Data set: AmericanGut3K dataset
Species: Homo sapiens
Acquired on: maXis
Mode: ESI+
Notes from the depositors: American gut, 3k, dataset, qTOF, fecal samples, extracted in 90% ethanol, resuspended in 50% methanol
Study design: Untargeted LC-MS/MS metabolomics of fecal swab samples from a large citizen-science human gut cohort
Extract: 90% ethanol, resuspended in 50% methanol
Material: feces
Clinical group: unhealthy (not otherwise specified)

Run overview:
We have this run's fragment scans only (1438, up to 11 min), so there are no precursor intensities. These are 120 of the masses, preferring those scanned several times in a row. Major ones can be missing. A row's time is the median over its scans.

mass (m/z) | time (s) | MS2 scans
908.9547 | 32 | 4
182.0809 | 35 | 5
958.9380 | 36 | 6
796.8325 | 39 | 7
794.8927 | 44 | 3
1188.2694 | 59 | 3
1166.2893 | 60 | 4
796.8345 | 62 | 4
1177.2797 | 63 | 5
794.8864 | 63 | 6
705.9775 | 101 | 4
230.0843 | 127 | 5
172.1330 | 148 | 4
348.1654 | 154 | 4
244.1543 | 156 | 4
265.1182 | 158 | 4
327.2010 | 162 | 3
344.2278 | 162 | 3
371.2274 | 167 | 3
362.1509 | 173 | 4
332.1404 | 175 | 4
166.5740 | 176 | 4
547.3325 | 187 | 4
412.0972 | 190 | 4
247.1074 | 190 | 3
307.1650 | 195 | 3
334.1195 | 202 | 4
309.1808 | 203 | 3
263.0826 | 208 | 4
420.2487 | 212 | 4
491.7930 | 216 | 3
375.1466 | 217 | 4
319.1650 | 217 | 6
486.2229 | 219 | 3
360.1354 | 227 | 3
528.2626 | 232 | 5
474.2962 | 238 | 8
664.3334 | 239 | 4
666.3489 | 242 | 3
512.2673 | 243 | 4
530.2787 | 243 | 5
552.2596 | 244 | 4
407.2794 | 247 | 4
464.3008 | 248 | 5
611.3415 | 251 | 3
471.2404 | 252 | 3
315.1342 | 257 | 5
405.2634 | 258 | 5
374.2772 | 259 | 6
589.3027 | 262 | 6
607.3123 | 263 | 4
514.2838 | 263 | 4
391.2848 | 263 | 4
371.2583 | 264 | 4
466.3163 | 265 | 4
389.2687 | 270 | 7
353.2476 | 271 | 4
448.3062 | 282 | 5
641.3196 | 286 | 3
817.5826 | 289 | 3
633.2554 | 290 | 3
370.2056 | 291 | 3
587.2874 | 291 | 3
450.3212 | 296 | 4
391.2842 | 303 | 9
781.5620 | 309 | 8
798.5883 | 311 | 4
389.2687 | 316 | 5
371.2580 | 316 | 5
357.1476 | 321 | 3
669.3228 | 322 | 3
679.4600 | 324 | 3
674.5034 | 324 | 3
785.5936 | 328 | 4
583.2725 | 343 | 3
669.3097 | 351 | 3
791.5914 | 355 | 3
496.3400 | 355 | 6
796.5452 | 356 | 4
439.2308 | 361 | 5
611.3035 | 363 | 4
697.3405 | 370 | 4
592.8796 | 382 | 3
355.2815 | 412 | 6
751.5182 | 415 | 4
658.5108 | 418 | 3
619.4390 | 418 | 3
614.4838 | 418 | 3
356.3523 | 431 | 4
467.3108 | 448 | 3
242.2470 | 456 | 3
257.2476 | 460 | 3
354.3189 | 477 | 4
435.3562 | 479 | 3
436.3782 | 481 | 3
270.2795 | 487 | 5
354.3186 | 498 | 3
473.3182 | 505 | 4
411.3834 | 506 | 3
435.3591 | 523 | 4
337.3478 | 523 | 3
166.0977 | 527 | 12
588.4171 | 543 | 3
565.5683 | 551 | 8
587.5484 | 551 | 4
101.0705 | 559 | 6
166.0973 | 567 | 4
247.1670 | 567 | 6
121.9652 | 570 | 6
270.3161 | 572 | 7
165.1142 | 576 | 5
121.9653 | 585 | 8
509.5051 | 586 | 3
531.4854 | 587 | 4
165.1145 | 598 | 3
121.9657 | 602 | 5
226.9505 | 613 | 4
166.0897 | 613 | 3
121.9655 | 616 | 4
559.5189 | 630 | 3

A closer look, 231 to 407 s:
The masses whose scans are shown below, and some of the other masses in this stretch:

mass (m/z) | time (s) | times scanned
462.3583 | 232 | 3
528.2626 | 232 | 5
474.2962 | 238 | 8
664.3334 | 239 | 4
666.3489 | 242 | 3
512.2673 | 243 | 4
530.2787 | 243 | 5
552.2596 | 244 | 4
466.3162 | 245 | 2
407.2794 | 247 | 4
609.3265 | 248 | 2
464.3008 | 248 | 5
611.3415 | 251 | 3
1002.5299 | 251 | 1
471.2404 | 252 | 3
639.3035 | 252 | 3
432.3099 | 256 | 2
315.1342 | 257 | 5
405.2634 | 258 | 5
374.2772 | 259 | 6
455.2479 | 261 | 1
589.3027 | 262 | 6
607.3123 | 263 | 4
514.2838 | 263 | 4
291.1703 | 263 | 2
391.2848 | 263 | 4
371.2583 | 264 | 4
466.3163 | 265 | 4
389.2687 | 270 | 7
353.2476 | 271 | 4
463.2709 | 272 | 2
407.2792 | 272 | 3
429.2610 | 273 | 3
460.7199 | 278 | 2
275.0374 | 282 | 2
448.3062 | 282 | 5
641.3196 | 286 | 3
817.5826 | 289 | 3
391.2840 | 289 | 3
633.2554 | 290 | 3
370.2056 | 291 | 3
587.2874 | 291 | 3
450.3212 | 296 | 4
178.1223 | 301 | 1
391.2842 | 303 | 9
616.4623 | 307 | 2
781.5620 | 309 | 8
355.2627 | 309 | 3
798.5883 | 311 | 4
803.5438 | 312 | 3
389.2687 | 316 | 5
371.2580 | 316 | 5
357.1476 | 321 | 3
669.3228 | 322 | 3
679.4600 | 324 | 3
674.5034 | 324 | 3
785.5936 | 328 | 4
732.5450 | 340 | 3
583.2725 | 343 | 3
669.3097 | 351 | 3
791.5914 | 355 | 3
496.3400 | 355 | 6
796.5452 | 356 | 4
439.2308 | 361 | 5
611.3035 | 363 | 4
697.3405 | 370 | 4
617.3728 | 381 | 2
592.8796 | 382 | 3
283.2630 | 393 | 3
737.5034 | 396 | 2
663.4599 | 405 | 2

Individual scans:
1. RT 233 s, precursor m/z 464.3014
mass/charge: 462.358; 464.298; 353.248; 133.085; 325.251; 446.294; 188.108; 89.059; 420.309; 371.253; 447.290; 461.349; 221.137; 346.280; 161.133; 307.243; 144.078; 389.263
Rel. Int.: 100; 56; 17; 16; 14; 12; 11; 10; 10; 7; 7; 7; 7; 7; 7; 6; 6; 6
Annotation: Tentative composition C26H42NO6+. A better scan would help confirm this.

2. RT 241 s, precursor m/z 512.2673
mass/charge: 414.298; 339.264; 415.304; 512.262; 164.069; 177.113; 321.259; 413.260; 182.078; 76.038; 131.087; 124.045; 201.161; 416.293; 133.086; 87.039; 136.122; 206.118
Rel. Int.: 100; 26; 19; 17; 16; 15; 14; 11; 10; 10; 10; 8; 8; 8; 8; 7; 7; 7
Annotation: Ion formula C26H42NO7S+; adduct and structure open. Confidence 0.92. Class: Steroids and steroid derivatives.
Peak formulas, by exact mass: m/z 164.069 C9H10NO2+ | m/z 206.118 C12H16NO2+ | m/z 321.259 C21H37S+ | m/z 414.298 C26H40NO3+ (loss of H2O4S) | m/z 512.262 C26H42NO7S+ precursor

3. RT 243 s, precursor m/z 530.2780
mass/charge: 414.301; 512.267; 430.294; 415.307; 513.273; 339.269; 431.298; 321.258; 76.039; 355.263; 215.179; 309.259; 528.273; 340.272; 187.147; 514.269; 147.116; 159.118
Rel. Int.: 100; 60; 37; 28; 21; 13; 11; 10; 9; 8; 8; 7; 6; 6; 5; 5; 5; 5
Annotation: C26H44NO8S+; most likely C26H43NO8S as [M+H]+. No structure assigned. Confidence 0.99. Class: Steroids and steroid derivatives.
Peak formulas, by exact mass: m/z 76.039 C2H6NO2+ | m/z 147.116 C11H15+ | m/z 187.147 C14H19+ | m/z 215.179 C16H23+ | m/z 339.269 C21H39OS+ | m/z 355.263 C24H35O2+ | m/z 414.301 C23H44NO3S+ | m/z 430.294 C26H40NO4+ | m/z 512.267 C26H42NO7S+ (loss of H2O)
Chance of each structure for C26H43NO8S [M+H]+: glycodeoxycholic acid 3-sulfate, CC(CCC(=O)NCC(=O)O)C1CCC2C3CCC4CC(OS(=O)(=O)O)CCC4(C)C3CC(O)C12C: 0.11 | CC(CCC(=O)NCC(=O)O)C1CCC2C3C(O)CC4CC(OS(=O)(=O)O)CCC4(C)C3CCC12C: 0.04 | not listed: 0.85

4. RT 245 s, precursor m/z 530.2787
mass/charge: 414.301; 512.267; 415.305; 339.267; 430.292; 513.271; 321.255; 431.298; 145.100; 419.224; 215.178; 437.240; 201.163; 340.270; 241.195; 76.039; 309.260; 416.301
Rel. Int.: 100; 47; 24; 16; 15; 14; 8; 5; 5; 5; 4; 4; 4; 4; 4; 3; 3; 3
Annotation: C26H44NO8S+; most likely C26H43NO8S as [M+H]+. No structure assigned. Confidence 0.98. Class: Steroids and steroid derivatives.
Peak formulas, by exact mass: m/z 145.100 C11H13+ | m/z 215.178 C16H23+ | m/z 339.267 C24H35O+ | m/z 414.301 C23H44NO3S+ | m/z 419.224 C24H35O4S+ | m/z 430.292 C26H40NO4+ | m/z 512.267 C26H42NO7S+ (loss of H2O)
Chance of each structure for C26H43NO8S [M+H]+: glycodeoxycholic acid 3-sulfate, CC(CCC(=O)NCC(=O)O)C1CCC2C3CCC4CC(OS(=O)(=O)O)CCC4(C)C3CC(O)C12C: 0.11 | CC(CCC(=O)NCC(=O)O)C1CCC2C3C(O)CC4CC(OS(=O)(=O)O)CCC4(C)C3CCC12C: 0.04 | not listed: 0.85

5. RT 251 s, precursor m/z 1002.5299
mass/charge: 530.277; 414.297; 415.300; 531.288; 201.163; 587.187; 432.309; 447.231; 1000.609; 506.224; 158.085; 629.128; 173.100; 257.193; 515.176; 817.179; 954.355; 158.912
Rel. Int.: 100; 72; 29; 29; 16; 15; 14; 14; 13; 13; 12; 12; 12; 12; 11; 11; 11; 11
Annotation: Not annotated.

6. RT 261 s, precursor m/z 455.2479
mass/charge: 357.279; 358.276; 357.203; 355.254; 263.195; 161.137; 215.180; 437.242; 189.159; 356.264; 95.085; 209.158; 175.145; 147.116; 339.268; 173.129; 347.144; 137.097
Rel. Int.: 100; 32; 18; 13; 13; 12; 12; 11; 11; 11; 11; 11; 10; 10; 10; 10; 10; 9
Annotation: Low-mass fragments fit 147.116 C11H15+, 95.085 C7H11+.

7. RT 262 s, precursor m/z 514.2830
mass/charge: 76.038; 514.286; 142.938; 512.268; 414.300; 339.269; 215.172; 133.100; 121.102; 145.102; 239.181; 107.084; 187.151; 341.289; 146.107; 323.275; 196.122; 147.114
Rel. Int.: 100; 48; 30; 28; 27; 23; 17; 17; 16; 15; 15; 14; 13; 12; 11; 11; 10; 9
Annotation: [M+H]+ of C26H43NO7S; best candidate, uncertain: Sulfoglycolithocholic acid, CC(CCC(=O)NCC(=O)O)C1CCC2C3CCC4CC(OS(=O)(=O)O)CCC4(C)C3CCC12C. Confidence 0.56. Class: Steroids and steroid derivatives.
Peak formulas, by exact mass: m/z 76.038 C2H6NO2+ | m/z 107.084 C8H11+ | m/z 133.100 C10H13+ | m/z 187.151 C11H23S+ | m/z 323.275 C21H39S+ | m/z 339.269 C21H39OS+ | m/z 414.300 C26H40NO3+ | m/z 514.286 C26H44NO7S+ precursor
Chance of each structure for C26H43NO7S [M+H]+: Sulfoglycolithocholic acid, CC(CCC(=O)NCC(=O)O)C1CCC2C3CCC4CC(OS(=O)(=O)O)CCC4(C)C3CCC12C: 0.56 | not listed: 0.44

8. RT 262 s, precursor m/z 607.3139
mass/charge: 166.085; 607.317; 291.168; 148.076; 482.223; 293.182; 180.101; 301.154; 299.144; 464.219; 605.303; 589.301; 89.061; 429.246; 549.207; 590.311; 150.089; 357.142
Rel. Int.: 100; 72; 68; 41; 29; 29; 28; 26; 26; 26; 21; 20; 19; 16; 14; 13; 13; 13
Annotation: Neutral losses: H2O to 589.301.

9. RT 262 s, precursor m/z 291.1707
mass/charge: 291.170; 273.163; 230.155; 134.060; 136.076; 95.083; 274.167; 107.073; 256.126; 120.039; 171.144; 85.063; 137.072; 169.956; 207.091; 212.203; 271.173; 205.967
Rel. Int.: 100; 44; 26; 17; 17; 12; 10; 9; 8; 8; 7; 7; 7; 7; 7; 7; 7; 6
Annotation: Tentative composition C16H23N2O3+. A better scan would help confirm this.

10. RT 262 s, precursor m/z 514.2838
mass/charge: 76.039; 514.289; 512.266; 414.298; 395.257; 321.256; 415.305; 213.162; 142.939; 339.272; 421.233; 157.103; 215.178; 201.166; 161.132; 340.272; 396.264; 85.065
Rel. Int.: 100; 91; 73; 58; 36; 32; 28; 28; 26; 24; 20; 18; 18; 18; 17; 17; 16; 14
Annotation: Low-mass fragments fit 161.132 C12H17+, 85.065 C5H9O+, 76.039 C2H6NO2+.

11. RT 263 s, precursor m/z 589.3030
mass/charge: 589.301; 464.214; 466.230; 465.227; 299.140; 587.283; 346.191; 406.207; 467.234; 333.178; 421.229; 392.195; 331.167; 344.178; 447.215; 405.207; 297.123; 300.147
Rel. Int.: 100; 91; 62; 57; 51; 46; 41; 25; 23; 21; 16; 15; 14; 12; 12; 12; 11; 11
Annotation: Tentative composition C33H41N4O6+.

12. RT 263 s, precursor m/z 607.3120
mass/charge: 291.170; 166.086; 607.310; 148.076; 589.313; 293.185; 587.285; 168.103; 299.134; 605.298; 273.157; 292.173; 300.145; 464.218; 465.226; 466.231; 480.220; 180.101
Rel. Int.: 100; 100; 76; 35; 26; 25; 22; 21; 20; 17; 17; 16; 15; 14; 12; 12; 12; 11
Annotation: C33H43N4O7+; most likely C33H42N4O7 as [M+H]+. No structure assigned. Confidence 0.73.
Peak formulas, by exact mass: m/z 148.076 C9H10NO+ | m/z 166.086 C9H12NO2+ | m/z 180.101 C10H14NO2+ | m/z 291.170 C16H23N2O3+ | m/z 293.185 C16H25N2O3+ | m/z 299.134 C12H19N4O5+ | m/z 300.145 C17H20N2O3+• | m/z 465.226 C28H33O6+ | m/z 466.231 C26H32N3O5+ | m/z 607.310 C33H43N4O7+ precursor

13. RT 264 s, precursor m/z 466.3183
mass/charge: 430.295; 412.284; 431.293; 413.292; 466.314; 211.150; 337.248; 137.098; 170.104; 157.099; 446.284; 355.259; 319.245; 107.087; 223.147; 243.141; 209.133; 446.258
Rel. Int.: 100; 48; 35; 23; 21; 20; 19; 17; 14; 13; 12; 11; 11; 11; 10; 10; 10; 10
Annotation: Ion formula C26H44NO6+; adduct and structure open. A better scan would help confirm this. Confidence 0.92.
Peak formulas, by exact mass: m/z 223.147 C17H19+ | m/z 412.284 C26H38NO3+ (loss of 3 H2O) | m/z 413.292 C26H39NO3+• | m/z 430.295 C26H40NO4+ (loss of 2 H2O) | m/z 466.314 C26H44NO6+ precursor

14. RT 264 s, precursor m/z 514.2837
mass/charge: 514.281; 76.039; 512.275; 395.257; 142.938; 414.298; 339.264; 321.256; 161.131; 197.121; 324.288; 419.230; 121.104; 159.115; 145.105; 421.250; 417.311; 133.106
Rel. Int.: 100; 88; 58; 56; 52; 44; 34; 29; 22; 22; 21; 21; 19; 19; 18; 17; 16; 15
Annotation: [M+H]+ of C26H43NO7S; best candidate, uncertain: Sulfoglycolithocholic acid, CC(CCC(=O)NCC(=O)O)C1CCC2C3CCC4CC(OS(=O)(=O)O)CCC4(C)C3CCC12C.

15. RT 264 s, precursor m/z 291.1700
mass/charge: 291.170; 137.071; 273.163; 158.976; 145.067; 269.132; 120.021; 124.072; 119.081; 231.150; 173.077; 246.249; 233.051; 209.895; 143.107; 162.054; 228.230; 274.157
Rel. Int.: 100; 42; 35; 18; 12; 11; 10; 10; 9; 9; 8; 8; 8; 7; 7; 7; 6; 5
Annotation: C16H23N2O3+; most likely C16H22N2O3 as [M+H]+. No structure assigned.

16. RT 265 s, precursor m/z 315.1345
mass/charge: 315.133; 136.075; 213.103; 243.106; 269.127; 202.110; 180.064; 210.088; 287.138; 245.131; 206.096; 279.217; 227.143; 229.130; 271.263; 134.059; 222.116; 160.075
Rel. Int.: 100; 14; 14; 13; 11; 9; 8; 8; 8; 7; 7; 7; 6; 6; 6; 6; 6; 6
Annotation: Tentative composition C17H19N2O4+. A better scan would help confirm this.

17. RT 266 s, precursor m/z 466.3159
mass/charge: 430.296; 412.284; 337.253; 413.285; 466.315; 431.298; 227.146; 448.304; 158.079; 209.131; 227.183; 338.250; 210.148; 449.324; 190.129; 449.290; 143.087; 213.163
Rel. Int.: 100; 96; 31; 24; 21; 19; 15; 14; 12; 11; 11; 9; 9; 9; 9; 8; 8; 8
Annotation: [M+H]+ of C26H43NO6; best candidate, uncertain: glycocholic acid, CC(CCC(=O)NCC(=O)O)C1CCC2C3C(O)CC4CC(O)CCC4(C)C3CC(O)C12C. Confidence 0.66. Class: Steroids and steroid derivatives.
Peak formulas, by exact mass: m/z 209.131 C16H17+ | m/z 210.148 C12H20NO2+ | m/z 213.163 C16H21+ | m/z 337.253 C24H33O+ | m/z 412.284 C26H38NO3+ (loss of 3 H2O) | m/z 430.296 C26H40NO4+ (loss of 2 H2O) | m/z 448.304 C26H42NO5+ (loss of H2O) | m/z 449.290 C26H41O6+ (loss of NH3) | m/z 466.315 C26H44NO6+ precursor
Chance of each structure for C26H43NO6 [M+H]+: glycocholic acid, CC(CCC(=O)NCC(=O)O)C1CCC2C3C(O)CC4CC(O)CCC4(C)C3CC(O)C12C: 0.66 | CC(CCC(=O)NCC(=O)O)C1CCC2C3(O)CCC4CC(O)CCC4(C)C3CC(O)C12C: 0.04 | not listed: 0.30

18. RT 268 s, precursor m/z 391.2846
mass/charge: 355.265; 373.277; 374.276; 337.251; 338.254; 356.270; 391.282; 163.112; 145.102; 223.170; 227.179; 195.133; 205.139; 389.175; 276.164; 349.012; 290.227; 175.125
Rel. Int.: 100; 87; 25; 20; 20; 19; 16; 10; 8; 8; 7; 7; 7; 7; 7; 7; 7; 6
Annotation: Ion formula C24H39O4+; adduct and structure open.

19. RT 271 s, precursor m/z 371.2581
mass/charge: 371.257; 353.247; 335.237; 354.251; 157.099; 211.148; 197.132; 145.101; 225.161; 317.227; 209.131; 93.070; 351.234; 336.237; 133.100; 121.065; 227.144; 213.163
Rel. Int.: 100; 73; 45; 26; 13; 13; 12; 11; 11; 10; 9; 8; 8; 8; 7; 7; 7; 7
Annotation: C24H35O3+; most likely C24H38O5 as [M+H-2H2O]+. No structure assigned. Confidence 0.74. Class: Steroids and steroid derivatives.
Peak formulas, by exact mass: m/z 93.070 C7H9+ | m/z 121.065 C8H9O+ | m/z 133.100 C10H13+ | m/z 145.101 C11H13+ | m/z 197.132 C15H17+ | m/z 209.131 C16H17+ | m/z 213.163 C16H21+ | m/z 317.227 C24H29+ (loss of 3 H2O) | m/z 335.237 C24H31O+ (loss of 2 H2O) | m/z 353.247 C24H33O2+ (loss of H2O) | m/z 371.257 C24H35O3+ precursor
Chance of each structure for C24H38O5 [M+H-2H2O]+: CC(CCC(=O)O)C1CCC2C3C(=CC(O)C12C)C1(C)CCC(O)CC1CC3O: 0.12 | CC(CCC(=O)O)C1CCC2C3C(=O)C(O)C4CC(O)CCC4(C)C3CCC12C: 0.10 | CC(CCC(=O)O)C1CCC2C3C(O)C=C4CC(O)CCC4(C)C3C(O)CC12C: 0.03 | not listed: 0.75

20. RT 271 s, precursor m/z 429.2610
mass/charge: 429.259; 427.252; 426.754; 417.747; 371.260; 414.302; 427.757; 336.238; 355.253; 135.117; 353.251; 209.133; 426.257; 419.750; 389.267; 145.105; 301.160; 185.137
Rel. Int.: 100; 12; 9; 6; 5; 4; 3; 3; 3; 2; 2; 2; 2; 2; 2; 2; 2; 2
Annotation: Ion formula C24H38NaO5+; adduct and structure open. A better scan would help confirm this.

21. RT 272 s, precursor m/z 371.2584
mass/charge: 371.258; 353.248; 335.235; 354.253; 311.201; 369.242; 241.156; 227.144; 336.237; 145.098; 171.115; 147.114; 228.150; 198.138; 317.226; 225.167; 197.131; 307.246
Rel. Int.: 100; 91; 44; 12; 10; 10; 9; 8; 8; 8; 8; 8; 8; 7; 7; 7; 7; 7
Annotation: C24H35O3+; most likely C24H38O5 as [M+H-2H2O]+. No structure assigned. Confidence 0.72.
Peak formulas, by exact mass: m/z 197.131 C15H17+ | m/z 311.201 C21H27O2+ (loss of C3H8O) | m/z 317.226 C24H29+ (loss of 3 H2O) | m/z 335.235 C24H31O+ (loss of 2 H2O) | m/z 353.248 C24H33O2+ (loss of H2O) | m/z 371.258 C24H35O3+ precursor
Chance of each structure for C24H38O5 [M+H-2H2O]+: CC(CCC(=O)O)C1CCC2C3C(=CC(O)C12C)C1(C)CCC(O)CC1CC3O: 0.12 | CC(CCC(=O)O)C1CCC2C3C(=O)C(O)C4CC(O)CCC4(C)C3CCC12C: 0.10 | CC(CCC(=O)O)C1CCC2C3C(O)C=C4CC(O)CCC4(C)C3C(O)CC12C: 0.03 | not listed: 0.75

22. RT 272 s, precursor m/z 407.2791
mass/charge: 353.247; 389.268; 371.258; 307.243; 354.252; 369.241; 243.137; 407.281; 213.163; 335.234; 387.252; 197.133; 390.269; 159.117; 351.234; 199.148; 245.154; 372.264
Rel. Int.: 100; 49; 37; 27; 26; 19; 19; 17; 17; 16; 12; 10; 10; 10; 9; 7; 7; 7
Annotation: Level 3: C24H38O5 | [M+H]+ | 3-alpha-7-beta-12-keto or isomer | CC(CCC(=O)O)C1CCC2C3C(O)CC4CC(O)CCC4(C)C3CC(=O)C12C Ambiguous: 7-Ketodeoxycholic acid (CC(CCC(=O)O)C1CCC2C3C(=O)CC4CC(O)CCC4(C)C3CC(O)C12C) fits too.
Peak formulas, by exact mass: m/z 159.117 C12H15+ | m/z 199.148 C15H19+ | m/z 213.163 C16H21+ | m/z 245.154 C16H21O2+ | m/z 353.247 C24H33O2+ (loss of 3 H2O) | m/z 371.258 C24H35O3+ (loss of 2 H2O) | m/z 389.268 C24H37O4+ (loss of H2O) | m/z 407.281 C24H39O5+ precursor

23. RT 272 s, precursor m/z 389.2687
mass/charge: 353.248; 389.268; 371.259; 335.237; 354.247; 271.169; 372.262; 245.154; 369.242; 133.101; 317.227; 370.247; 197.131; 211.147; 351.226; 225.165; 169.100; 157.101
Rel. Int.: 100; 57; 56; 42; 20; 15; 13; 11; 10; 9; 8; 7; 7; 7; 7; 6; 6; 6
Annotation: Comes out with scan 22, and the two masses fit one molecule, C24H38O5, as [M+H]+ there and [M+H-H2O]+ here. That would make the ion C24H37O4+.

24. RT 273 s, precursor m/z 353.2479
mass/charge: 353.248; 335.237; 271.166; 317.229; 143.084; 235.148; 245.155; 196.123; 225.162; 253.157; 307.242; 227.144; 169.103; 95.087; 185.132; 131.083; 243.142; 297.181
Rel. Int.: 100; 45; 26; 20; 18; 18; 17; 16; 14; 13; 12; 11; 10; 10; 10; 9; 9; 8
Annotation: Ion formula C24H33O2+; adduct and structure open. May be an in-source fragment.

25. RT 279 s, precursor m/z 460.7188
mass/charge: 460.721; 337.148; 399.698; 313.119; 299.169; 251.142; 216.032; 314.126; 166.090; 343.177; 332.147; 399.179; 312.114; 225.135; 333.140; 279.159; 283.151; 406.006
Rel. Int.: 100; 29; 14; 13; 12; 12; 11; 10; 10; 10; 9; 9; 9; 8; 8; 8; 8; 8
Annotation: No annotation.

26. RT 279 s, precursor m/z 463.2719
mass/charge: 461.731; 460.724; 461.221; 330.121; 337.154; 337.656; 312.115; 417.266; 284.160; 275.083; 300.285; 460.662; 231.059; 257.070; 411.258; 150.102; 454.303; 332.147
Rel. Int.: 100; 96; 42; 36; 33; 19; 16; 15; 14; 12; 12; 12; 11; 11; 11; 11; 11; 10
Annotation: Neutral losses: CH2O2 to 417.266. Low-mass fragments fit 150.102 C8H12N3+.

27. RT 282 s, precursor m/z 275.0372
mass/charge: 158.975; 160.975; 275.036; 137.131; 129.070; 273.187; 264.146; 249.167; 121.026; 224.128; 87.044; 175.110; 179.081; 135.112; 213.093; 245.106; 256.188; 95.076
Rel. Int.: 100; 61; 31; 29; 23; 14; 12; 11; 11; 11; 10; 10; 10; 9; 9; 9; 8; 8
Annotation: Tentative composition C16H13Cl2+. A better scan would help confirm this.

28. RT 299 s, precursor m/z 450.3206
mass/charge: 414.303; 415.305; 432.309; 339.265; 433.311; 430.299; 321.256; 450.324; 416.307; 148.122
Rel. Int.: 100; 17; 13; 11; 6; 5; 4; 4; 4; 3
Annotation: Ion formula C26H44NO5+; adduct and structure open. A better scan would help confirm this.

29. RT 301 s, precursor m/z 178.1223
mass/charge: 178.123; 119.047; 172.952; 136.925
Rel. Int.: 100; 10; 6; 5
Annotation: Tentative composition C11H16NO+.

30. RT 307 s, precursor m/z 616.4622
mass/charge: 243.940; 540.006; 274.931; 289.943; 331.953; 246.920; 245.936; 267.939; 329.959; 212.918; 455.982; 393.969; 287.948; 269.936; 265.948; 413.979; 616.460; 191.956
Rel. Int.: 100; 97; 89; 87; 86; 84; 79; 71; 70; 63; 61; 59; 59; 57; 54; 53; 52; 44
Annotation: Tentative composition C30H66NO11+. A better scan would help confirm this. Some main peaks are unassigned, so the spectrum may be mixed.

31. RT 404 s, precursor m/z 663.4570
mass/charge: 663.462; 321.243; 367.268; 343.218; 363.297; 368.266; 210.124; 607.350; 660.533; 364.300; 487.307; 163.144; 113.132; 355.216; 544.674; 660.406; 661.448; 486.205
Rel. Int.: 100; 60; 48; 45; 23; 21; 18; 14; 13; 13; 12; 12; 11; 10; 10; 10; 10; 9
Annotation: Low-mass fragments fit 163.144 C7H19N2O2+, 113.132 C8H17+.

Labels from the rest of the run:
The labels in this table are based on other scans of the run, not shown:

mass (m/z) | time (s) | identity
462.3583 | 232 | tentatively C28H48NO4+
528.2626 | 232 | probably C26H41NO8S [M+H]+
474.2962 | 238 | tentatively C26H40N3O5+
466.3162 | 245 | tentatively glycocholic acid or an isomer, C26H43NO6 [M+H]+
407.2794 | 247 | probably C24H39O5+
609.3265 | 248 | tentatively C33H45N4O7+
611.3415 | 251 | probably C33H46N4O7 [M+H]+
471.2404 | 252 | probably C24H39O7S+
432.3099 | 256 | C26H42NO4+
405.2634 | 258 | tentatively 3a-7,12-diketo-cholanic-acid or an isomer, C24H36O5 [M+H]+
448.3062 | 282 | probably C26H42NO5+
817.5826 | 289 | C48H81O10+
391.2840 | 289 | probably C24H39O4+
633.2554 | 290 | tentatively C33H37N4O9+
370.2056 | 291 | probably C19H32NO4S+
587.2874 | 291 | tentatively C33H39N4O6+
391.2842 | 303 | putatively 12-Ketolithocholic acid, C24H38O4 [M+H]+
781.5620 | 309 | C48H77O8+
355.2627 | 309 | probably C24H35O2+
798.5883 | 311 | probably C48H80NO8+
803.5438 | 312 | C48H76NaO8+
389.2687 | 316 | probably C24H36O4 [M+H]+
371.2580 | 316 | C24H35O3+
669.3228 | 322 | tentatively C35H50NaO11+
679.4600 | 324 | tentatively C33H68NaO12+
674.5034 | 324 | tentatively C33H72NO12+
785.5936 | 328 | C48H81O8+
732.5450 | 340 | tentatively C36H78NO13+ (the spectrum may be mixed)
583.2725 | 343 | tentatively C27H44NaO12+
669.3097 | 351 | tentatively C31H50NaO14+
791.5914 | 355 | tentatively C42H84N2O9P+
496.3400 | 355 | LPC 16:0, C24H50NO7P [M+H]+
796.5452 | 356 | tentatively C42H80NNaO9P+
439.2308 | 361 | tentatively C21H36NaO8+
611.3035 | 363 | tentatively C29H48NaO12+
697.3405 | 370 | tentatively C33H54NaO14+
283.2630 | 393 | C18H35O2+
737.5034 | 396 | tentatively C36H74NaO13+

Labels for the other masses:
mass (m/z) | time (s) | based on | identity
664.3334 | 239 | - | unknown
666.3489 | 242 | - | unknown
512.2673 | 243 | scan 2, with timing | probably [M+H-H2O]+ of the molecule that gives 530.2787 (C26H43NO8S)
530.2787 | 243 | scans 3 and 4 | probably C26H43NO8S [M+H]+
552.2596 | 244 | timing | probably [M+Na]+ of the molecule that gives 530.2787 (C26H43NO8S)
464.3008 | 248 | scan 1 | tentatively C26H42NO6+
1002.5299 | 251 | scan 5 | unknown
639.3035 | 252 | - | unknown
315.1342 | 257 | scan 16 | tentatively C17H19N2O4+
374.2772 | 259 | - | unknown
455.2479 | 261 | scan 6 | unknown
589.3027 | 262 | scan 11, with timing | probably [M+H-H2O]+ of the molecule that gives 607.3123 (C33H42N4O7)
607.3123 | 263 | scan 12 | probably C33H42N4O7 [M+H]+
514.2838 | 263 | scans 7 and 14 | tentatively Sulfoglycolithocholic acid, C26H43NO7S [M+H]+
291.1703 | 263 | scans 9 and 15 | probably C16H22N2O3 [M+H]+
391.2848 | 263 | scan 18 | probably C24H39O4+
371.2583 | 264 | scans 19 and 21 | probably C24H38O5 [M+H-2H2O]+
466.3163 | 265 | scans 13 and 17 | tentatively glycocholic acid, C26H43NO6 [M+H]+
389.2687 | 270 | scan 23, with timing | probably [M+H-H2O]+ of the molecule that gives 407.2792 (tentatively 3-alpha-7-beta-12-keto or an isomer)
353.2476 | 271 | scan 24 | probably C24H33O2+
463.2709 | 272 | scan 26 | unknown
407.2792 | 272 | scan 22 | tentatively 3-alpha-7-beta-12-keto or an isomer, C24H38O5 [M+H]+
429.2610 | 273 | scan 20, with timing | probably [M+Na]+ of the molecule that gives 407.2792 (tentatively 3-alpha-7-beta-12-keto or an isomer)
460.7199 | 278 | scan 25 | unknown
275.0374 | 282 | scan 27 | tentatively C16H13Cl2+
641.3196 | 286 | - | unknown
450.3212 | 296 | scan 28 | probably C26H44NO5+
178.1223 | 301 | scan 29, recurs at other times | tentatively C11H16NO+ (perhaps background, or a peak's tail)
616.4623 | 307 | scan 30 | tentatively C30H66NO11+ (the spectrum may be mixed)
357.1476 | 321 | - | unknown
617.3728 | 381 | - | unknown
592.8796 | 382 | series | likely an ethoxylated polymer, in a series with steps of C2H4O
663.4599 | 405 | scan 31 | unknown

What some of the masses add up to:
- At 243 s, 3 masses probably come from one molecule, C26H43NO8S: 530.2787 [M+H]+, 552.2596 [M+Na]+ and 512.2673 [M+H-H2O]+.
- At 263 s, 2 masses probably come from one molecule, C33H42N4O7: 607.3123 [M+H]+ and 589.3027 [M+H-H2O]+.
- At 272 s, 3 masses probably come from one molecule, tentatively 3-alpha-7-beta-12-keto or an isomer (C24H38O5): 407.2792 [M+H]+, 429.2610 [M+Na]+ and 389.2687 [M+H-H2O]+.